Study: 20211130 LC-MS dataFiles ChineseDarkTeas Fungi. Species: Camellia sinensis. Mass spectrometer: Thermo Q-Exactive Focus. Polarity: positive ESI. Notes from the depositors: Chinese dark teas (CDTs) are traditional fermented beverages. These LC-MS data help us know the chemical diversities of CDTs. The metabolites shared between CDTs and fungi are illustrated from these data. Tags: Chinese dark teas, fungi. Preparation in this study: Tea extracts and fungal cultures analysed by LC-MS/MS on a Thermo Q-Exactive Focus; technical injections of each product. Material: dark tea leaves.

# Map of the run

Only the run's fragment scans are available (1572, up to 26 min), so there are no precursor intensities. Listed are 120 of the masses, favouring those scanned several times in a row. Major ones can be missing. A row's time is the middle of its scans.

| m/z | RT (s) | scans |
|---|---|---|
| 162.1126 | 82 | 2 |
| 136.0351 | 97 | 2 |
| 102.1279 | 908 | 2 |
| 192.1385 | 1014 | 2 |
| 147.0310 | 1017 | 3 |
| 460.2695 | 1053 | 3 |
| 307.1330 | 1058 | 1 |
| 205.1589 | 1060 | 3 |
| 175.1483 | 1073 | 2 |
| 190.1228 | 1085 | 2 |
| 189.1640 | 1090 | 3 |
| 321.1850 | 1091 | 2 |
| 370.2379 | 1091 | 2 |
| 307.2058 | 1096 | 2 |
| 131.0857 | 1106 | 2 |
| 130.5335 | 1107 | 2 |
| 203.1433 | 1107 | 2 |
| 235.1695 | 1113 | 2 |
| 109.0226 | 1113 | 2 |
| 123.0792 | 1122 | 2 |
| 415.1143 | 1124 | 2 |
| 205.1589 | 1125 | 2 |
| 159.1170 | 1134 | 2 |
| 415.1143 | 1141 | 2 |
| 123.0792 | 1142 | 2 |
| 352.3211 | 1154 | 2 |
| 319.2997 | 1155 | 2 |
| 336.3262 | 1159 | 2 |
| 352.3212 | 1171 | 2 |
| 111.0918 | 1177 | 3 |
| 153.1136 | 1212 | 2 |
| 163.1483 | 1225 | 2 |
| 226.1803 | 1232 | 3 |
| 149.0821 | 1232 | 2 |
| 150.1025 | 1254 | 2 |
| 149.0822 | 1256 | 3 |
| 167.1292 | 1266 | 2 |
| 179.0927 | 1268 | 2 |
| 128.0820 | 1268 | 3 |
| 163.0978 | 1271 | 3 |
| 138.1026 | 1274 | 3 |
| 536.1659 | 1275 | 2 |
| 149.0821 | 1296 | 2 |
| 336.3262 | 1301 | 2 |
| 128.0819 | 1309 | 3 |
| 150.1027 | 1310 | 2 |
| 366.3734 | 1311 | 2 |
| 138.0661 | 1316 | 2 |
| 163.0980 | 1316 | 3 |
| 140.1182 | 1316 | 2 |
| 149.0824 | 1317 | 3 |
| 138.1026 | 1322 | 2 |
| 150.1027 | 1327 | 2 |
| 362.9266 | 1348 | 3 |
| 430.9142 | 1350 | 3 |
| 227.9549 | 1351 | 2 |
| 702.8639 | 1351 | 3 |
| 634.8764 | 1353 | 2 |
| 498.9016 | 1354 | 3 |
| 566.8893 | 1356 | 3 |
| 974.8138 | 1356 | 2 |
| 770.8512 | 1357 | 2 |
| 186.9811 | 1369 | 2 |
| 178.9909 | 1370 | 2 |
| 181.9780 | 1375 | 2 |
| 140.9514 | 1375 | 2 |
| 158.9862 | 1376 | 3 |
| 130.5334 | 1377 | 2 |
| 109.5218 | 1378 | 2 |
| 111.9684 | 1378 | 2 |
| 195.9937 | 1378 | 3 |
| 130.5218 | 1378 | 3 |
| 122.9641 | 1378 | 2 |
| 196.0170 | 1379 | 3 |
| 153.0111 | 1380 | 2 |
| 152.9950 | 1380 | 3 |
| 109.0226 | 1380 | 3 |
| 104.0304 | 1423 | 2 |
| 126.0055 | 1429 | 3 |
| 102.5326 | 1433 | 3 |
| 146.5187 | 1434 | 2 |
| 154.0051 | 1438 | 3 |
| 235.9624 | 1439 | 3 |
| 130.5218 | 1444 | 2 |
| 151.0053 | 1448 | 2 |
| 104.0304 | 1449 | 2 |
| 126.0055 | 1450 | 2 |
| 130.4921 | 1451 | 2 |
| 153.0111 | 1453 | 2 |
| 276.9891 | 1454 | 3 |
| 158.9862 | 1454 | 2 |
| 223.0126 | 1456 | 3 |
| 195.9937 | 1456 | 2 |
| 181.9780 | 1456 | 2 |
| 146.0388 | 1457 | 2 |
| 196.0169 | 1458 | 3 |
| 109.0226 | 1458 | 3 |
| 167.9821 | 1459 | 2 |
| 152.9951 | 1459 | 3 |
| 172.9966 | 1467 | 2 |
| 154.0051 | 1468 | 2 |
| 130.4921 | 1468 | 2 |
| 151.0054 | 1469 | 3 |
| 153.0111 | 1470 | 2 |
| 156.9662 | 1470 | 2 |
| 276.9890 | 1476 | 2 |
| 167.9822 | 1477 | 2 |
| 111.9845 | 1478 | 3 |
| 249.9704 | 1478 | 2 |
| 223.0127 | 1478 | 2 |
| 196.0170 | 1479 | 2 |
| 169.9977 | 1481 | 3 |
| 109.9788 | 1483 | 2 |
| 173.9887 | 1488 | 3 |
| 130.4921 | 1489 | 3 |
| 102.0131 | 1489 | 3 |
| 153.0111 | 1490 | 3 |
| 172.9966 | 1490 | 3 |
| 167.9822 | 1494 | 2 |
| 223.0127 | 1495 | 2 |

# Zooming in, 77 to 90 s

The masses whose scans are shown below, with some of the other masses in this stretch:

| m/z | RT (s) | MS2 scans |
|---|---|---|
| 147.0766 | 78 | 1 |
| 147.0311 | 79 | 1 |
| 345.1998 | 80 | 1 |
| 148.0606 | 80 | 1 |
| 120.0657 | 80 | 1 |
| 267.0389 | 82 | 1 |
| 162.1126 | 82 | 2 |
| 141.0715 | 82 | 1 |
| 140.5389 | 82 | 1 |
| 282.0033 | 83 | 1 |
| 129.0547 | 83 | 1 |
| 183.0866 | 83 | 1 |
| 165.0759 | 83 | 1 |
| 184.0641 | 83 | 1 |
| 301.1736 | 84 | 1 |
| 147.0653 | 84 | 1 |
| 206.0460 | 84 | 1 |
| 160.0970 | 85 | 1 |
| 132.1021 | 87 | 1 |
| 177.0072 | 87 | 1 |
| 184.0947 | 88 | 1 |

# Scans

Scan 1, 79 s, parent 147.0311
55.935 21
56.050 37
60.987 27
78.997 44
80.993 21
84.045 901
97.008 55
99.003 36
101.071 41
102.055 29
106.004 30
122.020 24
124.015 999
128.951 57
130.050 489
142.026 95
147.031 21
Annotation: By mass alone: 84.045 C4H6NO+.

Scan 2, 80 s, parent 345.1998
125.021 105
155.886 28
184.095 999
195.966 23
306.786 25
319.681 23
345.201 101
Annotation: [2M+Na]+ of C7H15NO3; best candidate, uncertain: Carnitine, C[N+](C)(C)CC(O)CC(=O)O. Another ion of the same compound would help confirm this.
Peaks:
  345.201: C14H30N2NaO6+ precursor
  184.095: C7H15NNaO3+
  125.021: C4H6NaO3+

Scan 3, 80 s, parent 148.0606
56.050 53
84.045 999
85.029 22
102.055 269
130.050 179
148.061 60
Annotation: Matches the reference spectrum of glutamic acid. Formula C5H9NO4, ion [M+H]+, structure NC(CCC(=O)O)C(=O)O. Isomers are not excluded. (Organic acids and derivatives > Carboxylic acids and derivatives).
Peaks:
  148.061: C5H10NO4+ precursor
  130.050: C5H8NO3+ (loss of H2O)
  102.055: C4H8NO2+ (loss of CH2O2)
  85.029: C4H5O2+ (loss of CH5NO2)
  84.045: C4H6NO+ (loss of CH2O2 + H2O)
  56.050: C3H6N+ (loss of C2H4O4)

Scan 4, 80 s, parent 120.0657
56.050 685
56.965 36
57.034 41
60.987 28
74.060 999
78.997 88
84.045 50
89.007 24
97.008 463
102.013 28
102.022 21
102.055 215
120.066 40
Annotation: Ion C4H10NO3+, likely [M+H]+ of C4H9NO3; structure open. Likely class: Carboxylic acids and derivatives.
Peaks:
  120.066: C4H10NO3+ precursor
  102.055: C4H8NO2+ (loss of H2O)
  84.045: C4H6NO+ (loss of 2 H2O)
  74.060: C3H8NO+ (loss of CH2O2)
  57.034: C3H5O+ (loss of CH5NO2)
  56.050: C3H6N+ (loss of CH2O2 + H2O)
Ranked candidates for C4H9NO3 [M+H]+:
  threonine, CC(O)C(N)C(=O)O (16%)
  other (84%)

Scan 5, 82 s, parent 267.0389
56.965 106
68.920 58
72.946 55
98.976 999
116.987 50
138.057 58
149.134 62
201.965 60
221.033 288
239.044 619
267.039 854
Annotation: Probably not a sample metabolite as such: calcium adduct ion, CaC7H15O8+.

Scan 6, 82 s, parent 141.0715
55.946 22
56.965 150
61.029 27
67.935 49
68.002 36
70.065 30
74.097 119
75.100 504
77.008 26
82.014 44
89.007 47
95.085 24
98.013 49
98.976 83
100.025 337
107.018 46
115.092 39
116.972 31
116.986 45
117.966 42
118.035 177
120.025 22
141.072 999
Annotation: No annotation.

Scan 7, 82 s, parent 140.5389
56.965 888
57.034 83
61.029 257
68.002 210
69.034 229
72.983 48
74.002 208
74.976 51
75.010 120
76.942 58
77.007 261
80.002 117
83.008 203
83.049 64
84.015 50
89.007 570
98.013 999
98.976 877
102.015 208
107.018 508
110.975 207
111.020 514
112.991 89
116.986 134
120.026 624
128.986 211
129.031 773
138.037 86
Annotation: Not annotated.

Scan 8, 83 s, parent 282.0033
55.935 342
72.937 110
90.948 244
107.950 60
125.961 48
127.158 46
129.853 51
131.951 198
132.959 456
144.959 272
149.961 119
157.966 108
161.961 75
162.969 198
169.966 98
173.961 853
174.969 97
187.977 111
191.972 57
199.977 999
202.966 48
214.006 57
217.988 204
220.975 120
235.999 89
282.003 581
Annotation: Likely inorganic or metal-containing ion.

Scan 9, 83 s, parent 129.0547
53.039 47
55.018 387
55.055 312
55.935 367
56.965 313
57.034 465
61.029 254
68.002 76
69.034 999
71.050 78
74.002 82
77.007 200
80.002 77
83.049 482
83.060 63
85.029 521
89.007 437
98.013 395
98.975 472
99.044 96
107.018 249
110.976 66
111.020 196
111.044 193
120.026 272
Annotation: Composition C6H9O3+; not identified further. May be an in-source fragment.
Peaks:
  111.044: C6H7O2+ (loss of H2O)
  99.044: C5H7O2+ (loss of CH2O)
  85.029: C4H5O2+ (loss of C2H4O)
  83.049: C5H7O+ (loss of CH2O2)
  71.050: C4H7O+ (loss of C2H2O2)
  69.034: C4H5O+ (loss of C2H4O2)
  61.029: C2H5O2+ (loss of C4H4O)
  57.034: C3H5O+ (loss of C3H4O2)
  55.055: C4H7+ (loss of C2H2O3)
  55.018: C3H3O+ (loss of C3H6O2)
  53.039: C4H5+ (loss of C2H4O3)

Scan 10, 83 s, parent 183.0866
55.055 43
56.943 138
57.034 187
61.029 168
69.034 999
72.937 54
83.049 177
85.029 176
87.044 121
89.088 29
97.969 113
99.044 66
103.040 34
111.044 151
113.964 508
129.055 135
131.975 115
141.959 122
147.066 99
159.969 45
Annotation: C6H14O6, [M+H]+: Mannitol or an isomer (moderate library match). OCC(O)C(O)C(O)C(O)CO. Compound class: Organic oxygen compounds > Organooxygen compounds.
Peaks:
  147.066: C6H11O4+ (loss of 2 H2O)
  129.055: C6H9O3+ (loss of 3 H2O)
  111.044: C6H7O2+
  103.040: C4H7O3+
  99.044: C5H7O2+
  87.044: C4H7O2+
  85.029: C4H5O2+
  83.049: C5H7O+
  69.034: C4H5O+
  61.029: C2H5O2+
  57.034: C3H5O+

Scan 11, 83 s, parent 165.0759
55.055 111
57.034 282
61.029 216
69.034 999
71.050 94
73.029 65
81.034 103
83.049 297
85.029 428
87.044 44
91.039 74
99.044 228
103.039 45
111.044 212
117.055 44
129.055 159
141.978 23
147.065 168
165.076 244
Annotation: Comes out with scan 10, and together they fit one molecule, C6H14O6, as [M+H]+ there and [M+H-H2O]+ here. The ion is then C6H13O5+.
Peaks:
  165.076: C6H13O5+ precursor
  147.065: C6H11O4+ (loss of H2O)
  129.055: C6H9O3+ (loss of 2 H2O)
  117.055: C5H9O3+ (loss of CH4O2)
  111.044: C6H7O2+ (loss of 3 H2O)
  103.039: C4H7O3+ (loss of C2H6O2)
  99.044: C5H7O2+
  91.039: C3H7O3+ (loss of C3H6O2)
  87.044: C4H7O2+ (loss of C2H6O3)
  85.029: C4H5O2+
  83.049: C5H7O+
  81.034: C5H5O+
  73.029: C3H5O2+ (loss of C3H8O3)
  71.050: C4H7O+ (loss of C2H6O4)
  69.034: C4H5O+
  61.029: C2H5O2+
  57.034: C3H5O+
  55.055: C4H7+

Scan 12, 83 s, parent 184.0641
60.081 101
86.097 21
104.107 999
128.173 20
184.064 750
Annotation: Composition C5H14NO4S+; not identified further. Likely class: Organic sulfuric acids and derivatives.
Peaks:
  184.064: C5H14NO4S+ precursor
  104.107: C5H14NO+ (loss of SO3)
  60.081: C3H10N+

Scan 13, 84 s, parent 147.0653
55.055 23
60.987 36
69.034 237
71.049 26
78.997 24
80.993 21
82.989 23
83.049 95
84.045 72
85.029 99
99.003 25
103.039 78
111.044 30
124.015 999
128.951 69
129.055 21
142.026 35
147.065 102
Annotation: Comes out with scan 10, and the two masses fit one molecule, C6H14O6, as [M+H]+ there and [M+H-2H2O]+ here. So this ion is probably C6H11O4+.

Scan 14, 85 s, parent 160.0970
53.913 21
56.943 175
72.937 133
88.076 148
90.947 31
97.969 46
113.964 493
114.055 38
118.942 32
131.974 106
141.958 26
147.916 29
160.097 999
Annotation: Composition C7H14NO3+; not identified further. A better scan would help confirm this.

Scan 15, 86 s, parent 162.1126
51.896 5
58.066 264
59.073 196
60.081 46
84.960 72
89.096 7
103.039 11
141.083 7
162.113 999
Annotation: Comes out with scan 2, and together they fit one molecule, C7H15NO3, as [2M+Na]+ there and [M+H]+ here. That would make the ion C7H16NO3+.
Peaks:
  162.113: C7H16NO3+ precursor
  103.039: C4H7O3+ (loss of C3H9N)
  60.081: C3H10N+
  58.066: C3H8N+

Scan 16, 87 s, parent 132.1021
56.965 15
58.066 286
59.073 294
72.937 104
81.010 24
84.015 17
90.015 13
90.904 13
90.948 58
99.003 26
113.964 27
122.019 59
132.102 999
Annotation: Composition C6H14NO2+; not identified further.
Peaks:
  132.102: C6H14NO2+ precursor
  58.066: C3H8N+ (loss of C3H6O2)
Ranked candidates:
  Alanine betaine, CC(C(=O)[O-])[N+](C)(C)C as [M+H]+ (37%)
  Beta-alanine betaine, C[N+](C)(C)CCC(=O)[O-] as [M+H]+ (5%)
  (3-hydroxy-2-oxopropyl)-trimethylazanium, C[N+](C)(C)CC(=O)CO as [M]+ (5%)
  (1-hydroxy-2-oxopropyl)-trimethylazanium, CC(=O)C(O)[N+](C)(C)C as [M]+ (4%)
  other (49%)

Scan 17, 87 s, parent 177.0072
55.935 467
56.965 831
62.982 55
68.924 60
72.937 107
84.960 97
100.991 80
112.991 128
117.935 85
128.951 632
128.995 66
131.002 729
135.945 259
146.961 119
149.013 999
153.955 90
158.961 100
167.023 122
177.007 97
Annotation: Likely inorganic or metal-containing ion.

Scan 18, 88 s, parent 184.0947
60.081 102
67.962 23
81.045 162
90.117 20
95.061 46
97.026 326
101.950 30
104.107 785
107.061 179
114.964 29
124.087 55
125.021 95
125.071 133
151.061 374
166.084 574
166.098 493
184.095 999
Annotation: [M+Na]+ of C7H15NO3; best candidate, uncertain: Carnitine, C[N+](C)(C)CC(O)CC(=O)O. A better scan would help confirm this.
Peaks:
  184.095: C7H15NNaO3+ precursor
  166.084: C7H13NNaO2+ (loss of H2O)
  125.021: C4H6NaO3+ (loss of C3H9N)
  104.107: C5H14NO+ (loss of C2HNaO2)
  97.026: C3H6NaO2+ (loss of C4H9NO)
  60.081: C3H10N+
Ranked candidates for C7H16NO3 [M+Na]+:
  Carnitine, C[N+](C)(C)CC(O)CC(=O)O (66%)
  other (34%)

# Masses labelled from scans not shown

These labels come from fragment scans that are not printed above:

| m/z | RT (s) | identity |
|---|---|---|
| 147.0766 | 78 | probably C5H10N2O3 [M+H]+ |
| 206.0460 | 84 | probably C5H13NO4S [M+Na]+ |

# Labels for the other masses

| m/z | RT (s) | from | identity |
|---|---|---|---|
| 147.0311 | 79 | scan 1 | not assigned |
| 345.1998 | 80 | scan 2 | tentatively Carnitine, C7H15NO3 [2M+Na]+ |
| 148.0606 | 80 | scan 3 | putatively glutamic acid, C5H9NO4 [M+H]+ |
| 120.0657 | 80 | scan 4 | probably C4H9NO3 [M+H]+ |
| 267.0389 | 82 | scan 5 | probably a calcium adduct ion |
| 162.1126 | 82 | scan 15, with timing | probably [M+H]+ of the molecule that gives 345.1998 (tentatively Carnitine) |
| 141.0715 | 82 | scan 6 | not assigned |
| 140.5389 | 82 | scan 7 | not assigned |
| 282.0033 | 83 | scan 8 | probably an inorganic or metal-containing ion |
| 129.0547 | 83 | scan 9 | C6H9O3+ |
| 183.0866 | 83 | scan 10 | tentatively Mannitol or an isomer, C6H14O6 [M+H]+ |
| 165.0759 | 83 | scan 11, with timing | probably [M+H-H2O]+ of the molecule that gives 183.0866 (tentatively Mannitol or an isomer) |
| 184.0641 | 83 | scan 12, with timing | probably [M+H]+ of the molecule that gives 206.0460 (C5H13NO4S) |
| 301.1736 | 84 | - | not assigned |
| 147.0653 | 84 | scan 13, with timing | probably [M+H-2H2O]+ of the molecule that gives 183.0866 (tentatively Mannitol or an isomer) |
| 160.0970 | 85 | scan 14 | probably C7H14NO3+ |
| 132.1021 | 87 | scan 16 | C6H14NO2+ |
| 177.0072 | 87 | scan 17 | probably an inorganic or metal-containing ion |
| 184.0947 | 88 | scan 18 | tentatively Carnitine, C7H15NO3 [M+Na]+ |

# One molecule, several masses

- At 80 s, 2 masses probably come from one molecule, tentatively Carnitine (C7H15NO3): 345.1998 [2M+Na]+ and 162.1126 [M+H]+.
- At 83 s, 3 masses probably come from one molecule, tentatively Mannitol or an isomer (C6H14O6): 183.0866 [M+H]+, 165.0759 [M+H-H2O]+ and 147.0653 [M+H-2H2O]+.
- At 84 s, 2 masses probably come from one molecule, C5H13NO4S: 206.0460 [M+Na]+ and 184.0641 [M+H]+.